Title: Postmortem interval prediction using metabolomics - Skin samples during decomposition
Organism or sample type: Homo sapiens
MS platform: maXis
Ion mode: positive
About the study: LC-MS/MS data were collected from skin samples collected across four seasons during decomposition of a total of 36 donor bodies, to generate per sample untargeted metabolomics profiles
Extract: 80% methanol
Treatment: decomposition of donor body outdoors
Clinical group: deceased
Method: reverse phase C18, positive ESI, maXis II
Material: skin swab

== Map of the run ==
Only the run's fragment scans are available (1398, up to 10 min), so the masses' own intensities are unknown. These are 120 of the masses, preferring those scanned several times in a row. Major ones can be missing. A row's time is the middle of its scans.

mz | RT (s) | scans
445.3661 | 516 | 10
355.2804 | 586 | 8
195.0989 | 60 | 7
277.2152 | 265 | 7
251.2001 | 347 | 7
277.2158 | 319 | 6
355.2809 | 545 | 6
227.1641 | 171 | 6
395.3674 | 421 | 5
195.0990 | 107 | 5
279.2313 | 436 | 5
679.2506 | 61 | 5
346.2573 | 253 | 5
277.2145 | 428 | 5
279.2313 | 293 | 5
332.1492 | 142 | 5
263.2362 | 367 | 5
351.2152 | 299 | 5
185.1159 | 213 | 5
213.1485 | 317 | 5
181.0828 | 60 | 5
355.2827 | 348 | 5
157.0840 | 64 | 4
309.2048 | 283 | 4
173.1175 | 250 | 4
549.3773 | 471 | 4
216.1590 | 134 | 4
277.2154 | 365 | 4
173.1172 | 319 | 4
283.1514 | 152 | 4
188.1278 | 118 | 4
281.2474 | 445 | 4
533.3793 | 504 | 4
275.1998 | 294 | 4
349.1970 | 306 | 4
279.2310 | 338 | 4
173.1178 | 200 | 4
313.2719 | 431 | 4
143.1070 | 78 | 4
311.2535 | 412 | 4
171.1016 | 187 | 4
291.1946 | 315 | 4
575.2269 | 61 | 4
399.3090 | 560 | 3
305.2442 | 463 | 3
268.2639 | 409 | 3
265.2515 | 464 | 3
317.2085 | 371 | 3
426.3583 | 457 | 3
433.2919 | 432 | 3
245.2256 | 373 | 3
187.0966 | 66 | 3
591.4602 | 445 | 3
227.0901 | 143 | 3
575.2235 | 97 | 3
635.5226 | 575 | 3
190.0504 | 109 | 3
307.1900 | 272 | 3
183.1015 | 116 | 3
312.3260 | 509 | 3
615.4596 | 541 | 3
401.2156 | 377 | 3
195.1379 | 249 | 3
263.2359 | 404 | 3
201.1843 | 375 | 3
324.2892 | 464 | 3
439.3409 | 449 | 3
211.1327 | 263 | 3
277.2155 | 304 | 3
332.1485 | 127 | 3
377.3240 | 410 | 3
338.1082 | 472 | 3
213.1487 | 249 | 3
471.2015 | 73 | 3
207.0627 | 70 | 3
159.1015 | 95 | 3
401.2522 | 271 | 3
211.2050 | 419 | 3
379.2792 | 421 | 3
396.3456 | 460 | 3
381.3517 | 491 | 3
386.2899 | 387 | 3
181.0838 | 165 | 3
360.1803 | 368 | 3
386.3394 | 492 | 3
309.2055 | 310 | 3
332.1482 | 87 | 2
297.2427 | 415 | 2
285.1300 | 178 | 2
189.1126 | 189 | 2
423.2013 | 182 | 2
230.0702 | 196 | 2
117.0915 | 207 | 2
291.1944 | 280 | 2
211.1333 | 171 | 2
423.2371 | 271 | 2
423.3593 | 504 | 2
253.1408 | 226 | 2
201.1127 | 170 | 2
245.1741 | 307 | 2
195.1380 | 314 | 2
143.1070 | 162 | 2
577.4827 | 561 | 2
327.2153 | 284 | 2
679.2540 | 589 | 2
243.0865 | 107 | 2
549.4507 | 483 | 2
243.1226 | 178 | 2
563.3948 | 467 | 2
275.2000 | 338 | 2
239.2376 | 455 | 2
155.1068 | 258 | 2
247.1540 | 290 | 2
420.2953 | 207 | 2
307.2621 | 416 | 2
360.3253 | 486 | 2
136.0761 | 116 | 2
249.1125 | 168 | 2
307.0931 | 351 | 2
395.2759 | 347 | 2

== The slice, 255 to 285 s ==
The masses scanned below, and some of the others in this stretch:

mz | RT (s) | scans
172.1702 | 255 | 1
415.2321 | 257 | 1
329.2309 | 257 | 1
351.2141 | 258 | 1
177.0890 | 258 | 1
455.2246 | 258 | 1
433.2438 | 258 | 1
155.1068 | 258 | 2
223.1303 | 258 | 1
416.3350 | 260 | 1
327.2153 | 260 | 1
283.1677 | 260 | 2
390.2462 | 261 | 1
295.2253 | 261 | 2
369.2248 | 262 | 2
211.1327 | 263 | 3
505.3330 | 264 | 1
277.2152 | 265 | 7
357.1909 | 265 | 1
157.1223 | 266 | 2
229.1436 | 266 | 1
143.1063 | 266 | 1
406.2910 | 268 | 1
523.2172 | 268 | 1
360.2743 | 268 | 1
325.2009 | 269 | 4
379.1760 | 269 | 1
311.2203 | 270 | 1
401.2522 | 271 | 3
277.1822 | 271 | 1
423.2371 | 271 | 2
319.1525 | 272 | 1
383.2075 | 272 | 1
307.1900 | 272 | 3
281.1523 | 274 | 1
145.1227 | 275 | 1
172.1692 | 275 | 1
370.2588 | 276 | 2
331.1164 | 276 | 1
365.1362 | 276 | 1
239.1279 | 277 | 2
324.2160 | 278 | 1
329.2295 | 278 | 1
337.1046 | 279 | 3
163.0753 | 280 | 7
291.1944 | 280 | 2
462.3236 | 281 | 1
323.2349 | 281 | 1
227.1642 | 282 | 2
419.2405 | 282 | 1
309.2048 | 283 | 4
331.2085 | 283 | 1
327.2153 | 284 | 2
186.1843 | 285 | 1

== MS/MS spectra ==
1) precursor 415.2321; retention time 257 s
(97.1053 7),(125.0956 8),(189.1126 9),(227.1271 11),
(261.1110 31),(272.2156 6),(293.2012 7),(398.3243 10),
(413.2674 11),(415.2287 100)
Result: Tentative composition C21H35O8+. Another ion of the same compound would help confirm this.

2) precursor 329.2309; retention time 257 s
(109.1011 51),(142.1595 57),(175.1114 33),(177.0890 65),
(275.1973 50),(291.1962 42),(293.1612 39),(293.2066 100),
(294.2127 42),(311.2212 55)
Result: Tentative composition C18H33O5+. This scan alone may not settle the call.

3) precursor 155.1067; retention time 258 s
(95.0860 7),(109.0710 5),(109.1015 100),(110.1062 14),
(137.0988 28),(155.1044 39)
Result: Ion C9H15O2+, likely [M+H]+ of C9H14O2; structure open. This scan alone may not settle the call.
Structure candidates for C9H14O2 [M+H]+, most likely first:
4-methyl-2-propan-2-yl-2,3-dihydropyran-6-one, CC1=CC(=O)OC(C(C)C)C1: 34%
2-nonen-4-olide, CCCCCC1C=CC(=O)O1: 14%
2-butan-2-yl-2,3-dihydropyran-6-one, CCC(C)C1CC=CC(=O)O1: 3%
2-butyl-3-methyl-2H-furan-5-one, CCCCC1OC(=O)C=C1C: 3%
2-(3-methylcyclohexen-1-yl)acetic acid, CC1C=C(CC(=O)O)CCC1: 3%
not listed: 43%
Peaks:
109.1015: C8H13+ loss of CH2O2
95.0860: C7H11+ loss of C2H4O2

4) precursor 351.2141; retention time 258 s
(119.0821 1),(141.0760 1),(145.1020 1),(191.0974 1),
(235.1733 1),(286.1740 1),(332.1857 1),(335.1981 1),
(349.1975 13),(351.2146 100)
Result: Tentative composition C20H31O5+. This scan alone may not settle the call.

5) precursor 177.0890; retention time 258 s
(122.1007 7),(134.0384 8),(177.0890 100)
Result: Appears at about the same time as scan 3, and together they fit one molecule, C9H14O2, as [M+H]+ there and [M+Na]+ here. The ion is then C9H14NaO2+.

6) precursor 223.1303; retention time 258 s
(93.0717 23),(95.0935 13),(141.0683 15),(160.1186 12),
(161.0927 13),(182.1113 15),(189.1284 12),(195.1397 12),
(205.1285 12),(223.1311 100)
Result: Tentative composition C13H19O3+. This scan alone may not settle the call.

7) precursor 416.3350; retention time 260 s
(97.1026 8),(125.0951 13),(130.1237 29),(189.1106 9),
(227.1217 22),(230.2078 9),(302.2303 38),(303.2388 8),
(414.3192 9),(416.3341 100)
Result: Tentative composition C23H46NO5+. This scan alone may not settle the call.
Peaks:
416.3341: C23H46NO5+ (precursor)
302.2303: C16H32NO4+
189.1106: C9H17O4+
130.1237: C7H16NO+
125.0951: C8H13O+
97.1026: C7H13+

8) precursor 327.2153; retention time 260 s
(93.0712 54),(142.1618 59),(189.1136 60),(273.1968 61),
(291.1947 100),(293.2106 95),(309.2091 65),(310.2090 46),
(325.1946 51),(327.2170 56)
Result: Tentative composition C18H31O5+. Much of the strong signal is not assigned to this ion.

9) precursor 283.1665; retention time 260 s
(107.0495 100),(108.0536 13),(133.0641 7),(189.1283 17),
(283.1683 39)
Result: Ion formula C19H23O2+; adduct and structure open. This scan alone may not settle the call.
Peaks:
283.1683: C19H23O2+ (precursor)
189.1283: C13H17O+ loss of C6H6O
133.0641: C9H9O+
107.0495: C7H7O+

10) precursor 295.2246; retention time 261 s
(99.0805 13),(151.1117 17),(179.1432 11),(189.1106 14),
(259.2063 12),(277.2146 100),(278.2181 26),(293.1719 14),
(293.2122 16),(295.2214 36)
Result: Probably FA 18:3;O, C18H30O3, as [M+H]+.
Peaks:
277.2146: C18H29O2+ loss of H2O
259.2063: C18H27O+ loss of 2 H2O
179.1432: C12H19O+
151.1117: C10H15O+
99.0805: C6H11O+

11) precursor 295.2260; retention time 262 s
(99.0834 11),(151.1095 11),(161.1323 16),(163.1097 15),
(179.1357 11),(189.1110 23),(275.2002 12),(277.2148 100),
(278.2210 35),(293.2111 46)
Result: Ion formula C18H31O3+; adduct and structure open.

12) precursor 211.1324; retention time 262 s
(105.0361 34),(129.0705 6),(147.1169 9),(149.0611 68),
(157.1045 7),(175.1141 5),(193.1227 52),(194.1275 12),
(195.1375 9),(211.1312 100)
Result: Ion formula C12H19O3+; adduct and structure open.
Peaks:
211.1312: C12H19O3+ (precursor)
193.1227: C12H17O2+ loss of H2O
149.0611: C9H9O2+
147.1169: C11H15+ loss of CH2O2 + H2O
129.0705: C10H9+

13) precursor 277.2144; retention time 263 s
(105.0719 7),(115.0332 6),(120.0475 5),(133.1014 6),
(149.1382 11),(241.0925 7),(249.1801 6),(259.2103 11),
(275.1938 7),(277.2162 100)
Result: Tentative composition C18H29O2+. This scan alone may not settle the call.

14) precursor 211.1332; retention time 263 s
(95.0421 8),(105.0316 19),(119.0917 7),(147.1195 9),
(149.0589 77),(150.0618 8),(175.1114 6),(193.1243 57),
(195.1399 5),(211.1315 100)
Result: Ion formula C12H19O3+; adduct and structure open. This scan alone may not settle the call.
Peaks:
211.1315: C12H19O3+ (precursor)
193.1243: C12H17O2+ loss of H2O
175.1114: C12H15O+ loss of 2 H2O
149.0589: C9H9O2+

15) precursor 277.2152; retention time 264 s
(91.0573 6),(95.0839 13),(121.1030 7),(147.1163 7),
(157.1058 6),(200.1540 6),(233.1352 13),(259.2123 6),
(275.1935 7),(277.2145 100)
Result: Tentative composition C18H29O2+.

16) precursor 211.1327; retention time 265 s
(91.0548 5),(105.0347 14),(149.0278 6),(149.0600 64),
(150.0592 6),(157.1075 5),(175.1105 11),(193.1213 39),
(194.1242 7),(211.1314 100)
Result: Ion C12H19O3+, likely [M+H]+ of C12H18O3; structure open.
Peaks:
211.1314: C12H19O3+ (precursor)
193.1213: C12H17O2+ loss of H2O
175.1105: C12H15O+ loss of 2 H2O
149.0600: C9H9O2+
105.0347: C7H5O+
91.0548: C7H7+

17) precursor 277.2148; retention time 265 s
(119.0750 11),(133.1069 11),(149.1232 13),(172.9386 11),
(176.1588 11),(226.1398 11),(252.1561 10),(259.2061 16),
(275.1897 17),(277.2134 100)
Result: Tentative composition C18H29O2+. This scan alone may not settle the call.

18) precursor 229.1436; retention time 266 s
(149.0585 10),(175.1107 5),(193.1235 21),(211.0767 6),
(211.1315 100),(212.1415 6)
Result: Ion formula C12H21O4+; adduct and structure open. This scan alone may not settle the call.
Peaks:
211.1315: C12H19O3+ loss of H2O
193.1235: C12H17O2+ loss of 2 H2O
175.1107: C12H15O+ loss of 3 H2O
149.0585: C9H9O2+

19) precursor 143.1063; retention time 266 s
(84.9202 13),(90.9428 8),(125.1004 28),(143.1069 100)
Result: Ion C8H15O2+, likely [M+H]+ of C8H14O2; structure open.

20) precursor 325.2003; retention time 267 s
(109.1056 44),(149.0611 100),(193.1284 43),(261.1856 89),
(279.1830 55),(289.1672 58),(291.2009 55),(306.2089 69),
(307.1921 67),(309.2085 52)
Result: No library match. No confident formula. Neutral losses: H2O to 307.1921, CH2O2 + H2O to 261.1856.

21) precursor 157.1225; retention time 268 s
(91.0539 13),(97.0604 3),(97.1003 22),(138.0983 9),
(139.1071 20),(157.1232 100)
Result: Ion C9H17O2+, likely [M+H]+ of C9H16O2; structure open.
Structure candidates for C9H16O2 [M+H]+, most likely first:
3-Heptenyl acetate, CCCC=CCCOC(C)=O: 25%
2,4-Nonanedione, CCCCCC(=O)CC(C)=O: 14%
[(3R)-2,4-dimethylpent-1-en-3-yl] acetate, C=C(C)C(OC(C)=O)C(C)C: 5%
3,6-dimethylheptane-2,4-dione, CC(=O)C(C)C(=O)CC(C)C: 5%
3-methylcyclohexyl acetate, CC(=O)OC1CCCC(C)C1: 4%
not listed: 47%
Peaks:
157.1232: C9H17O2+ (precursor)
97.1003: C7H13+ loss of C2H4O2
91.0539: C7H7+

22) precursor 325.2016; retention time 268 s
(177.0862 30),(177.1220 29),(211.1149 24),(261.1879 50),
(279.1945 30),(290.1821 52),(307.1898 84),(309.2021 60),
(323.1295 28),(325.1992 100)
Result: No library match. No confident formula. Neutral losses: H2O to 307.1898, CH2O2 + H2O to 261.1879.

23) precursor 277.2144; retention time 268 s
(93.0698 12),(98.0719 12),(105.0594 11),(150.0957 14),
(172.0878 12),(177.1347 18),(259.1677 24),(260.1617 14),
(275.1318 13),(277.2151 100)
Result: Tentative composition C18H29O2+. This scan alone may not settle the call.

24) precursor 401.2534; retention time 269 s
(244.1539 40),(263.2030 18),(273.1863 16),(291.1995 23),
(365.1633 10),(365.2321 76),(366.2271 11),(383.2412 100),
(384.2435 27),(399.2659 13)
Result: Tentative composition C21H37O7+.
Peaks:
383.2412: C21H35O6+ loss of H2O
365.2321: C21H33O5+ loss of 2 H2O
273.1863: C18H25O2+
263.2030: C17H27O2+

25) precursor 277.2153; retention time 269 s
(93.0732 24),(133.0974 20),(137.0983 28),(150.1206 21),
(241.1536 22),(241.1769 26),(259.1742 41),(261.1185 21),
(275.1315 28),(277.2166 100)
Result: Tentative composition C18H29O2+. This scan alone may not settle the call. Much of the strong signal is not assigned to this ion.

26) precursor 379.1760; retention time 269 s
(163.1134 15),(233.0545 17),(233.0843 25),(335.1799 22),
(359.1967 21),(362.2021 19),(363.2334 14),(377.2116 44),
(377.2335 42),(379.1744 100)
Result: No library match. No confident formula.

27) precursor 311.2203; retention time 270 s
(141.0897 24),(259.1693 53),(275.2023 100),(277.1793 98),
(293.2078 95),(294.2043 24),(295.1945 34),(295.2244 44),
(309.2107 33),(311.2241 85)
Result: Tentative composition C18H31O4+.

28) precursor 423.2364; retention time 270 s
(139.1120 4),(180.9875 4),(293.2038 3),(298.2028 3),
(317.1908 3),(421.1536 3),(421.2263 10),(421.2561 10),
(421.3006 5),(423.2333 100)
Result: Tentative composition C21H36NaO7+. Another ion of the same compound would help confirm this.

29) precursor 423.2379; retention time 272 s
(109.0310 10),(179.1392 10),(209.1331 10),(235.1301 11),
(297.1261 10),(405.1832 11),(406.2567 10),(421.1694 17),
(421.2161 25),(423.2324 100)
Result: Tentative composition C21H36NaO7+. Another ion of the same compound would help confirm this.

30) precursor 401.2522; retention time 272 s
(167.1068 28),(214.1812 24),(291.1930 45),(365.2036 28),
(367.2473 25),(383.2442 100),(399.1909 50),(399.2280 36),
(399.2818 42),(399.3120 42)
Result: Tentative composition C21H37O7+. This scan alone may not settle the call. Much of the strong signal is not assigned to this ion.

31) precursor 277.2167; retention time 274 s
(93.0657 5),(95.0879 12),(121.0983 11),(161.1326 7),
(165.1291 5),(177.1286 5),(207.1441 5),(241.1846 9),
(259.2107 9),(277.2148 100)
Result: Tentative composition C18H29O2+.

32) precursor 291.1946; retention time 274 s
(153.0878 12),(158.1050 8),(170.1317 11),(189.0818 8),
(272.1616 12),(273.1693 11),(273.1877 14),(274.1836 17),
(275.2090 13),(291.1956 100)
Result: Tentative composition C18H27O3+.

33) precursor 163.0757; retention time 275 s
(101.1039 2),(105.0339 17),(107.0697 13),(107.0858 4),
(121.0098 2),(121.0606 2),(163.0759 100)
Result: Ion formula C10H11O2+; adduct and structure open. This scan alone may not settle the call.
Structure candidates, most likely first:
Benzoylacetone, CC(=O)CC(=O)c1ccccc1 as [M+H]+: 15%
Allyl benzoate, C=CCOC(=O)c1ccccc1 as [M+H]+: 10%
3-hydroxypropyl benzoate, O=C(OCCCO)c1ccccc1 as [M+H-H2O]+: 3%
not listed: 72%
Peaks:
163.0759: C10H11O2+ (precursor)
107.0858: C8H11+ loss of C2O2
105.0339: C7H5O+ loss of C3H6O

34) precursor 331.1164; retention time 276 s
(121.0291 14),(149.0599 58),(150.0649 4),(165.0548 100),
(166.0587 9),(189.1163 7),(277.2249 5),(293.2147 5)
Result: Ion C18H19O6+, likely [M+H]+ of C18H18O6; structure open.
Structure candidates for C18H18O6 [M+H]+, most likely first:
O=C(OCCOCCOC(=O)c1ccc(O)cc1)c1ccccc1 (in silico): 15%
O=C(OCCOCCOC(=O)c1ccccc1O)c1ccccc1 (in silico): 3%
not listed: 82%
Peaks:
165.0548: C9H9O3+
149.0599: C9H9O2+
121.0291: C7H5O2+

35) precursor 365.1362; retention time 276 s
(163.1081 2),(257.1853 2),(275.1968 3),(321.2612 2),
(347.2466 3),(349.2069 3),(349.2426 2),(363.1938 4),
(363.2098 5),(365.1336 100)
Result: Tentative composition C20H22NaO5+. Another ion of the same compound would help confirm this.

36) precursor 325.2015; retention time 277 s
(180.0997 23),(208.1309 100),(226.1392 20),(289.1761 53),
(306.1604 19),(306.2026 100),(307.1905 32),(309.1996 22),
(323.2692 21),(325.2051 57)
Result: Ion formula C18H29O5+; adduct and structure open. This scan alone may not settle the call.

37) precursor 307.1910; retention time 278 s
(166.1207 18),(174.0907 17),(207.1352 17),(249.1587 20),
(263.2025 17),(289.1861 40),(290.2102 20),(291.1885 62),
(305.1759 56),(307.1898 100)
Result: Tentative composition C18H27O4+. This scan alone may not settle the call. Much of the strong signal is not assigned to this ion.

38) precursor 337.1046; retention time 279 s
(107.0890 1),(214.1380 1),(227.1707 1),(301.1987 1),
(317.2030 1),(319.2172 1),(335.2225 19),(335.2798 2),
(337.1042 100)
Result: Tentative composition C18H18NaO5+. Another ion of the same compound would help confirm this.

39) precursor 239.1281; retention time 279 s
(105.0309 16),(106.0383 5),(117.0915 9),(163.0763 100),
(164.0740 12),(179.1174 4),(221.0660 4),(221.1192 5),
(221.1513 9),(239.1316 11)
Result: Ion C13H19O4+, likely [M+H]+ of C13H18O4; structure open. This scan alone may not settle the call.
Structure candidates for C13H18O4 [M+H]+, most likely first:
1-(2-hydroxypropoxy)propan-2-yl benzoate, CC(O)COCC(C)OC(=O)c1ccccc1: 17%
1-(1-hydroxypropan-2-yloxy)propan-2-yl benzoate, CC(CO)OCC(C)OC(=O)c1ccccc1: 8%
2-(2-hydroxypropoxy)propyl benzoate, CC(O)COC(C)COC(=O)c1ccccc1: 8%
3-(3-hydroxypropoxy)propyl benzoate, O=C(OCCCOCCCO)c1ccccc1: 5%
2-(1-hydroxypropan-2-yloxy)propyl benzoate, CC(CO)OC(C)COC(=O)c1ccccc1: 4%
not listed: 58%
Peaks:
221.1192: C13H17O3+ loss of H2O
163.0763: C10H11O2+ loss of C3H8O2
117.0915: C6H13O2+

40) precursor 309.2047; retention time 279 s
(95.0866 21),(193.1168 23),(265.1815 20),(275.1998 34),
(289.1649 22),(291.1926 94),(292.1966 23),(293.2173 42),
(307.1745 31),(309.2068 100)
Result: Tentative composition C18H29O4+.

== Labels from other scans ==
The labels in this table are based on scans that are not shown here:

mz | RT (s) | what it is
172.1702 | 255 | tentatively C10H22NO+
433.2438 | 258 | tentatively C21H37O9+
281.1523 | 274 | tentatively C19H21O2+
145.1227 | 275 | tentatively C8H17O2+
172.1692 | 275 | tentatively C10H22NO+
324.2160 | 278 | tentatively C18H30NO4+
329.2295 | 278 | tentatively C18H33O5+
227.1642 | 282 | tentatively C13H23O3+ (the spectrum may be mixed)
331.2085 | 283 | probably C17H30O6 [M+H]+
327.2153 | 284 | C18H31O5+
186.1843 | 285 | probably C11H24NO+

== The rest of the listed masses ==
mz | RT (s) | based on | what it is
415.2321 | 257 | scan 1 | tentatively C21H35O8+
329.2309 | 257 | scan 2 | tentatively C18H33O5+
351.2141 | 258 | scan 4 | tentatively C20H31O5+
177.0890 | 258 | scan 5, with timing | probably [M+Na]+ of the molecule that gives 155.1068 (C9H14O2)
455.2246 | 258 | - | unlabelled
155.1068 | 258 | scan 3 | probably C9H14O2 [M+H]+
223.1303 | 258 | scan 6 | tentatively C13H19O3+
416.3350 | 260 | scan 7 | tentatively C23H46NO5+
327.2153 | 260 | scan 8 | tentatively C18H31O5+ (the spectrum may be mixed)
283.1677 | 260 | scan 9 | probably C19H23O2+
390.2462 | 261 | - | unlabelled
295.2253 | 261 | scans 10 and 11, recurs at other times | likely FA 18:3;O, C18H30O3 [M+H]+ (perhaps background, or a peak's tail)
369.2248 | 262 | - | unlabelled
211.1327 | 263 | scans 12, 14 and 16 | probably C12H18O3 [M+H]+
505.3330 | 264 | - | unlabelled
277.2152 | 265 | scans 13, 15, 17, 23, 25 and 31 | tentatively C18H29O2+
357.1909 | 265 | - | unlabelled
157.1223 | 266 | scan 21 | probably C9H16O2 [M+H]+
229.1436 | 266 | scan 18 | probably C12H21O4+
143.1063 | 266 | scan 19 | probably C8H14O2 [M+H]+
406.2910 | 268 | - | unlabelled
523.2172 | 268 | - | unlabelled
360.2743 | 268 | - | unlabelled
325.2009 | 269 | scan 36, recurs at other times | probably C18H29O5+ (perhaps background, or a peak's tail)
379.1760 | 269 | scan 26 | unlabelled
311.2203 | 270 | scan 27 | tentatively C18H31O4+
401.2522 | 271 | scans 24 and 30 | tentatively C21H37O7+
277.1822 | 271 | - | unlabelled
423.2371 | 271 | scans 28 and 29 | tentatively C21H36NaO7+
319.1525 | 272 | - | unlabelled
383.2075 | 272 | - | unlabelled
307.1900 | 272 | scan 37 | tentatively C18H27O4+ (the spectrum may be mixed)
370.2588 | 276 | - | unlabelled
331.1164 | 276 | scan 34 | probably C18H18O6 [M+H]+
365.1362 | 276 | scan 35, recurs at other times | tentatively C20H22NaO5+ (perhaps background, or a peak's tail)
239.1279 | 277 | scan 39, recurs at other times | probably C13H18O4 [M+H]+ (perhaps background, or a peak's tail)
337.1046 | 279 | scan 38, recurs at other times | tentatively C18H18NaO5+ (perhaps background, or a peak's tail)
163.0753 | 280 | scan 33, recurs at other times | probably C10H11O2+ (perhaps background, or a peak's tail)
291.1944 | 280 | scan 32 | tentatively C18H27O3+
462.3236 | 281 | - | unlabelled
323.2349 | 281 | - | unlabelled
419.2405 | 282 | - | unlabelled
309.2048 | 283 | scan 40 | tentatively C18H29O4+

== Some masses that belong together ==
- At 258 s, 2 masses probably come from one molecule, C9H14O2: 155.1068 [M+H]+ and 177.0890 [M+Na]+.